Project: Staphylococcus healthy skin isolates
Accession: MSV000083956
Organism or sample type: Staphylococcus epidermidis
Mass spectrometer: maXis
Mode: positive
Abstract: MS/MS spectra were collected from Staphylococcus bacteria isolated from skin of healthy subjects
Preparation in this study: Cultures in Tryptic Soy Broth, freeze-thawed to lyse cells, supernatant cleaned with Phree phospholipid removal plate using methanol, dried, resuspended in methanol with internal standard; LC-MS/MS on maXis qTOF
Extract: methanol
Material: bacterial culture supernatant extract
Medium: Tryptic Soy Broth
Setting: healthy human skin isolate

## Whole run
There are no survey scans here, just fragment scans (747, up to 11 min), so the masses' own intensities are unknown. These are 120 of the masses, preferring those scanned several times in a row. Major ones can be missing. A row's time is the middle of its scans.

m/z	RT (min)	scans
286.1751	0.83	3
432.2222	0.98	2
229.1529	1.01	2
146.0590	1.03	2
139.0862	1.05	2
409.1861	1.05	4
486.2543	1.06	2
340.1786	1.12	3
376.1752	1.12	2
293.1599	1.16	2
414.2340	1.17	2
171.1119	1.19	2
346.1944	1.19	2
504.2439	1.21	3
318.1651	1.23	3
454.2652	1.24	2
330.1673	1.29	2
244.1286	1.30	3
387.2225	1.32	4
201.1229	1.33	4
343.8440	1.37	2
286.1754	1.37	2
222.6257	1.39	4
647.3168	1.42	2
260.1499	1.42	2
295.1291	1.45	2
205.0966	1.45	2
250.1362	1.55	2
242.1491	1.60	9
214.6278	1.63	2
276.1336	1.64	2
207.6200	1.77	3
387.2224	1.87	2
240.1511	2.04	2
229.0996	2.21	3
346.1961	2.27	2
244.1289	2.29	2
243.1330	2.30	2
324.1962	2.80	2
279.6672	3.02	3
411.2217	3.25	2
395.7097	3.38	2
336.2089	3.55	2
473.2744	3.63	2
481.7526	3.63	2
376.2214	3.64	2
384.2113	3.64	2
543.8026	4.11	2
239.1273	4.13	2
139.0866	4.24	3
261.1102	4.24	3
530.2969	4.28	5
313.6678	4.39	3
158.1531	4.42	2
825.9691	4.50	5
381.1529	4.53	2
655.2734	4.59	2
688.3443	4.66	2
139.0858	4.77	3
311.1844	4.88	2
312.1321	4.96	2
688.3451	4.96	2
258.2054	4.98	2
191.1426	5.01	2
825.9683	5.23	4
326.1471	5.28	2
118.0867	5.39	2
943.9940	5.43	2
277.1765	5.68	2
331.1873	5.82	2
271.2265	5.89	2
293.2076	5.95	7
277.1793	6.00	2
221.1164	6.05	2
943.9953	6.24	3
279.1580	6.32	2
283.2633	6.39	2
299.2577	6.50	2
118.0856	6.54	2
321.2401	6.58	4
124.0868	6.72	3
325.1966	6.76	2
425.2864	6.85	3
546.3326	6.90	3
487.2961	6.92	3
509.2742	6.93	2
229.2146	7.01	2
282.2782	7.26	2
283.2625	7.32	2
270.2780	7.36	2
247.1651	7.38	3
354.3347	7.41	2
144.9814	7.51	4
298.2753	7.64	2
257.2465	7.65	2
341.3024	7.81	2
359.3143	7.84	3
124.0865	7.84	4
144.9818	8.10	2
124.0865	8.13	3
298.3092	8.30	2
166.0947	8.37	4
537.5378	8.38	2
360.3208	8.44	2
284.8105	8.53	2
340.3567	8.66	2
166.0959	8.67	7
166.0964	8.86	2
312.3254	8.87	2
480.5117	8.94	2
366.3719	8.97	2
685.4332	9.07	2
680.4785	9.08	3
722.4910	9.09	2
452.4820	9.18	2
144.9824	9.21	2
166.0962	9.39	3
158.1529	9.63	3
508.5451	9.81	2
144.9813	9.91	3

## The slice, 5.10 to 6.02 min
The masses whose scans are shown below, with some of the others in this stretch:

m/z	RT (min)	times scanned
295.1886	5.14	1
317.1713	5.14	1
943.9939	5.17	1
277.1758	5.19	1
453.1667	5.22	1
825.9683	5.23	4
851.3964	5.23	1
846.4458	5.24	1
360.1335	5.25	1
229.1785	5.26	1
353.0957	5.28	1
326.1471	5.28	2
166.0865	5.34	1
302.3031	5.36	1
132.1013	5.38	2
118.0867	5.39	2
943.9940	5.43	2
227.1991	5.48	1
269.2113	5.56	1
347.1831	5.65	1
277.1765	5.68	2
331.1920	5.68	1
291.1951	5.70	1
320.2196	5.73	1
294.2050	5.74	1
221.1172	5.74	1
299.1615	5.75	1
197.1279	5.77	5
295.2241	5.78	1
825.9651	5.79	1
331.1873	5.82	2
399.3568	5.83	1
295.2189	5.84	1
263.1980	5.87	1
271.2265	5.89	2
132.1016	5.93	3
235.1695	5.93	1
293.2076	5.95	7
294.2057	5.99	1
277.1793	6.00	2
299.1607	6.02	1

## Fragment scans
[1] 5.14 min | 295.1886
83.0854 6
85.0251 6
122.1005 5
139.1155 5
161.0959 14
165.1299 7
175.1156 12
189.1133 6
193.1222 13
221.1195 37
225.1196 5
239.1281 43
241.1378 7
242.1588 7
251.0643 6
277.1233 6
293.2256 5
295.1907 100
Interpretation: Likely formula C17H26O4 ([M+H]+, ion C17H27O4+).

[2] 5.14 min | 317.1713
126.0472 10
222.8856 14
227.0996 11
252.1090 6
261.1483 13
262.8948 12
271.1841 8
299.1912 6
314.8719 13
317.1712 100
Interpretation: Elutes with scan 1, and the two masses fit one molecule, C17H26O4, as [M+H]+ there and [M+Na]+ here. That would make the ion C17H26NaO4+.

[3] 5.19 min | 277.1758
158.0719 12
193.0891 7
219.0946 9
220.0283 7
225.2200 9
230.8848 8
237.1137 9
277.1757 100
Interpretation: Ion formula probably C15H26NaO3+. Another ion of the same compound would help confirm this.

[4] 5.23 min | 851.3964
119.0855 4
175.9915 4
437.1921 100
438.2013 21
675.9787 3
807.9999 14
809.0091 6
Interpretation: Ion formula probably C48H60NaO12+.
Peak formulas, by exact mass:
  119.0855: C9H11+

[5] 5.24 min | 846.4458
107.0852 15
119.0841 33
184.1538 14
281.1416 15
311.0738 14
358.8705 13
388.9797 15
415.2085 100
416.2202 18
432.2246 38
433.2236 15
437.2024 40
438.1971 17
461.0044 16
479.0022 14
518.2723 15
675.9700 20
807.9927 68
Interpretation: Ion formula probably C48H64NO12+. Another ion of the same compound would help confirm this.
Peak formulas, by exact mass:
  438.1971: C18H32NO11+
  437.2024: C19H33O11+
  432.2246: C20H34NO9+
  416.2202: C27H30NO3+
  311.0738: C14H15O8+
  119.0841: C9H11+
  107.0852: C8H11+

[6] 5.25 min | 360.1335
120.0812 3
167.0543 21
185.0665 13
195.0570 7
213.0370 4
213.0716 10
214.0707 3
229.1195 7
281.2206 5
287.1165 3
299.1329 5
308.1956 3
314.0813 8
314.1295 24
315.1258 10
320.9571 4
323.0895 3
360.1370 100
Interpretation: Composition C21H18N3O3+; not identified further. This scan alone may not settle the call.

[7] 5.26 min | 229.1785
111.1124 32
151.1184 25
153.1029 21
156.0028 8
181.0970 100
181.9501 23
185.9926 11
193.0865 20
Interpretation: Ion formula probably C13H25O3+. This scan alone may not settle the call. Some main peaks are unassigned, so the spectrum may be mixed.

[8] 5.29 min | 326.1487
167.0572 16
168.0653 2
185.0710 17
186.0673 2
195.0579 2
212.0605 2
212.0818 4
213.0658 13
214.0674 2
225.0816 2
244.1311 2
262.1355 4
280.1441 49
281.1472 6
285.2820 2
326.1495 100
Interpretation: Likely formula C18H19N3O3 ([M+H]+, ion C18H20N3O3+).
Candidates for C18H19N3O3 [M+H]+, with the chance of each:
  12% CCC(C)C(NC(=O)c1cc2c(cn1)[nH]c1ccccc12)C(=O)O
  9% CCC(C)C(NC(=O)c1nccc2c1[nH]c1ccccc12)C(=O)O (in silico)
  5% CC(C)CC(NC(=O)c1cc2c(cn1)[nH]c1ccccc12)C(=O)O
  74% something else
Peak formulas, by exact mass:
  326.1495: C18H20N3O3+ precursor
  280.1441: C17H18N3O+ loss of CH2O2
  262.1355: C17H16N3+ loss of CH2O2 + H2O
  244.1311: C15H18NO2+ loss of C3H2N2O
  213.0658: C12H9N2O2+
  212.0818: C12H10N3O+
  185.0710: C11H9N2O+

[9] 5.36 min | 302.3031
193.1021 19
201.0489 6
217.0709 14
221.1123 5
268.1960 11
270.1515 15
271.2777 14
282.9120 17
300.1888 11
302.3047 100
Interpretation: Ion formula probably C18H40NO2+. This scan alone may not settle the call.

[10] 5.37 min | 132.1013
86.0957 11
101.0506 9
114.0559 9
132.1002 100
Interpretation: Likely formula C6H13NO2 ([M+H]+, ion C6H14NO2+).

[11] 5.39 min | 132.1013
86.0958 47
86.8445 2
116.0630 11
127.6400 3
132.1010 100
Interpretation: Likely formula C6H13NO2 ([M+H]+, ion C6H14NO2+). Likely class: Carboxylic acids and derivatives. This scan alone may not settle the call.
Candidates for C6H13NO2 [M+H]+, with the chance of each:
  19% Leucine, CC(C)CC(N)C(=O)O
  3% Isoleucine, CCC(C)C(N)C(=O)O
  3% N-ethyl-2-hydroxy-N-methylpropanamide, CCN(C)C(=O)C(C)O
  75% something else
Peak formulas, by exact mass:
  132.1010: C6H14NO2+ precursor
  86.0958: C5H12N+ loss of CH2O2

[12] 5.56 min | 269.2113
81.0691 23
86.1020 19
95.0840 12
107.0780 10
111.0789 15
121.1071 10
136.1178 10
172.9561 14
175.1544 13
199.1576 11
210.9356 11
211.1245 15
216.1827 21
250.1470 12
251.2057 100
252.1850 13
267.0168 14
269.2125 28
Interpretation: Ion formula probably C16H29O3+. This scan alone may not settle the call. Some main peaks are unassigned, so the spectrum may be mixed.

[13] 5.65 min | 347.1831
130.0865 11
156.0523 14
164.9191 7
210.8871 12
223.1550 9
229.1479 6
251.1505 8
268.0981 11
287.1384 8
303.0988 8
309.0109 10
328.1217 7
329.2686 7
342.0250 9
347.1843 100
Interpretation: Composition C18H28NaO5+; not identified further. Another ion of the same compound would help confirm this.

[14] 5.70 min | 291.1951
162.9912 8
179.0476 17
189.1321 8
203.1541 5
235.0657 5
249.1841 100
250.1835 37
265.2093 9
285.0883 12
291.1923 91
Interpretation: Composition C18H27O3+; not identified further. This scan alone may not settle the call.
Candidates for C18H26O3 [M+H]+, with the chance of each:
  13% Octinoxate, CCCCC(CC)COC(=O)C=Cc1ccc(OC)cc1
  87% something else
Peak formulas, by exact mass:
  291.1923: C18H27O3+ precursor
  249.1841: C16H25O2+ loss of C2H2O

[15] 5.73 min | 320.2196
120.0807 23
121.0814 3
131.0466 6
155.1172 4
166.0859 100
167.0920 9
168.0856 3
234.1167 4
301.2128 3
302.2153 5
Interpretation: [M+H]+ of C19H29NO3, probably Phe-C10:0, CCCCCCCCCC(=O)NC(Cc1ccccc1)C(=O)O. Likely class: Carboxylic acids and derivatives.
Candidates for C19H29NO3 [M+H]+, with the chance of each:
  75% Phe-C10:0, CCCCCCCCCC(=O)NC(Cc1ccccc1)C(=O)O
  25% something else
Peak formulas, by exact mass:
  166.0859: C9H12NO2+ from *NC(Cc1ccccc1)C(=O)O
  120.0807: C8H10N+ phenylalanine immonium

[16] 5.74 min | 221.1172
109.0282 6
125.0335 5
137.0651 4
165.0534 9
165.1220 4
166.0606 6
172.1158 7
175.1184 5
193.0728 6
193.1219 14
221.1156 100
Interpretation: Ion formula probably C13H17O3+.
Candidates for C13H16O3 [M+H]+, with the chance of each:
  10% 7-ethoxy-2,2-dimethyl-3H-1-benzofuran-5-carbaldehyde, CCOc1cc(C=O)cc2c1OC(C)(C)C2
  3% 2,2,3,3-tetramethyl-1,4-benzodioxine-6-carbaldehyde, CC1(C)Oc2ccc(C=O)cc2OC1(C)C
  87% something else
Peak formulas, by exact mass:
  221.1156: C13H17O3+ precursor
  193.1219: C12H17O2+ loss of CO
  165.0534: C9H9O3+ loss of C4H8
  109.0282: C6H5O2+

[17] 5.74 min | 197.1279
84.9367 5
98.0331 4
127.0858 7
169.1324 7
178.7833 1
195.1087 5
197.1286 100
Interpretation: Ion formula probably C10H17N2O2+.

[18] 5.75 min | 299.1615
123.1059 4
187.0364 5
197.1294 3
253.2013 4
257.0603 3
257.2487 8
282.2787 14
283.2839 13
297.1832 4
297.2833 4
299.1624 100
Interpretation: Ion formula probably C17H24NaO3+. Another ion of the same compound would help confirm this.

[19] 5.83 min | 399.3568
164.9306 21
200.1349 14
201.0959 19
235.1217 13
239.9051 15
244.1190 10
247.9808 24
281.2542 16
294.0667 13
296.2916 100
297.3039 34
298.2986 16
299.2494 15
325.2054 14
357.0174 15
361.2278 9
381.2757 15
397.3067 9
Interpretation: [M+H]+ of C23H46N2O3; a weak lead is pendecamaine, CCCCCCCCCCCCCCCC(=O)NCCC[N+](C)(C)CC(=O)[O-] or something close to it.

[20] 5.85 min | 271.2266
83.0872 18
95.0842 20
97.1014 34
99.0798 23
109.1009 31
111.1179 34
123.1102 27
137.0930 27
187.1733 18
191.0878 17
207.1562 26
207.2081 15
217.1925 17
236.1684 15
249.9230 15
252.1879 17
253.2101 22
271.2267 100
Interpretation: Ion formula probably C16H31O3+. This scan alone may not settle the call.

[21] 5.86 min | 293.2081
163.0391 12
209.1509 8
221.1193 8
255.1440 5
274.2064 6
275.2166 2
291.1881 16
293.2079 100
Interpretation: Ion formula probably C18H29O3+. This scan alone may not settle the call.

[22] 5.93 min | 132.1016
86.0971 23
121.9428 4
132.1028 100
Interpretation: Likely formula C6H13NO2 ([M+H]+, ion C6H14NO2+). Likely class: Carboxylic acids and derivatives. This scan alone may not settle the call.
Candidates for C6H13NO2 [M+H]+, with the chance of each:
  27% Isoleucine, CCC(C)C(N)C(=O)O
  4% Leucine, CC(C)CC(N)C(=O)O
  69% something else
Peak formulas, by exact mass:
  132.1028: C6H14NO2+ precursor
  86.0971: C5H12N+ loss of CH2O2

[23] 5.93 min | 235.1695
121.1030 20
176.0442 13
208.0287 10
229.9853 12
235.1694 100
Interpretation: Ion formula probably C15H23O2+. This scan alone may not settle the call.

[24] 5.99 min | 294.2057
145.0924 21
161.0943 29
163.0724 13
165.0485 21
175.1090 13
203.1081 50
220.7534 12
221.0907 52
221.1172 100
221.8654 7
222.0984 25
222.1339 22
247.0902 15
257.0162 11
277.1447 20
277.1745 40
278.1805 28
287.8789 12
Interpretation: Composition C17H28NO3+; not identified further.

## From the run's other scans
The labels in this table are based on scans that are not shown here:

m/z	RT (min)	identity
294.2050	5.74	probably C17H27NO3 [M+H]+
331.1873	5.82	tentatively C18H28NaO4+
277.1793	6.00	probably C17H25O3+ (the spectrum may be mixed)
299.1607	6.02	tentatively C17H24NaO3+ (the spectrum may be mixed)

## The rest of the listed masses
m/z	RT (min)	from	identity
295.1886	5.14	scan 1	probably C17H26O4 [M+H]+
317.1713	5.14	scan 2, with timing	probably [M+Na]+ of the molecule that gives 295.1886 (C17H26O4)
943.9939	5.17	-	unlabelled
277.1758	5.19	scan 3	tentatively C15H26NaO3+
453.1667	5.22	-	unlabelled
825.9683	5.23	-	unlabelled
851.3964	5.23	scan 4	tentatively C48H60NaO12+
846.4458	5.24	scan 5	tentatively C48H64NO12+
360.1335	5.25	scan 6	probably C21H18N3O3+
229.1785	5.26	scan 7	tentatively C13H25O3+ (the spectrum may be mixed)
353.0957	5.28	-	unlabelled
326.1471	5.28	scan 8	probably C18H19N3O3 [M+H]+
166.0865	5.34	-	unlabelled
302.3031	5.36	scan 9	tentatively C18H40NO2+
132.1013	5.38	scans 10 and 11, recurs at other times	probably C6H13NO2 [M+H]+ (perhaps background, or a peak's tail)
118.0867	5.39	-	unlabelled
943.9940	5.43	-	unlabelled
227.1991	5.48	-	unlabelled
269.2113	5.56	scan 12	tentatively C16H29O3+ (the spectrum may be mixed)
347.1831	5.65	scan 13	probably C18H28NaO5+
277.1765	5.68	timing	probably [M+H-NH3]+ of the molecule that gives 294.2050 (C17H27NO3)
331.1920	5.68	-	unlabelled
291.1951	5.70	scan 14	probably C18H27O3+
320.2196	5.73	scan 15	likely Phe-C10:0, C19H29NO3 [M+H]+
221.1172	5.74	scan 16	tentatively C13H17O3+
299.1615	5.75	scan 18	tentatively C17H24NaO3+
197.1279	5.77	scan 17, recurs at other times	tentatively C10H17N2O2+ (perhaps background, or a peak's tail)
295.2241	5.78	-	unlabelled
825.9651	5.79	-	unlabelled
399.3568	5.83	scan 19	tentatively pendecamaine or an isomer, C23H46N2O3 [M+H]+, usually a lab contaminant
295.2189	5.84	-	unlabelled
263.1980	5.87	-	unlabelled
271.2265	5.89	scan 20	tentatively C16H31O3+
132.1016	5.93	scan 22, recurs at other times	probably C6H13NO2 [M+H]+ (perhaps background, or a peak's tail)
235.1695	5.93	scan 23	tentatively C15H23O2+
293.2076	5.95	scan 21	tentatively C18H29O3+
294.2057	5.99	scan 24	probably C17H28NO3+

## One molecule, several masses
- At 5.14 min, 2 masses probably come from one molecule, C17H26O4: 295.1886 [M+H]+ and 317.1713 [M+Na]+.
- At 5.74 min, 2 masses probably come from one molecule, C17H27NO3: 294.2050 [M+H]+ and 277.1765 [M+H-NH3]+.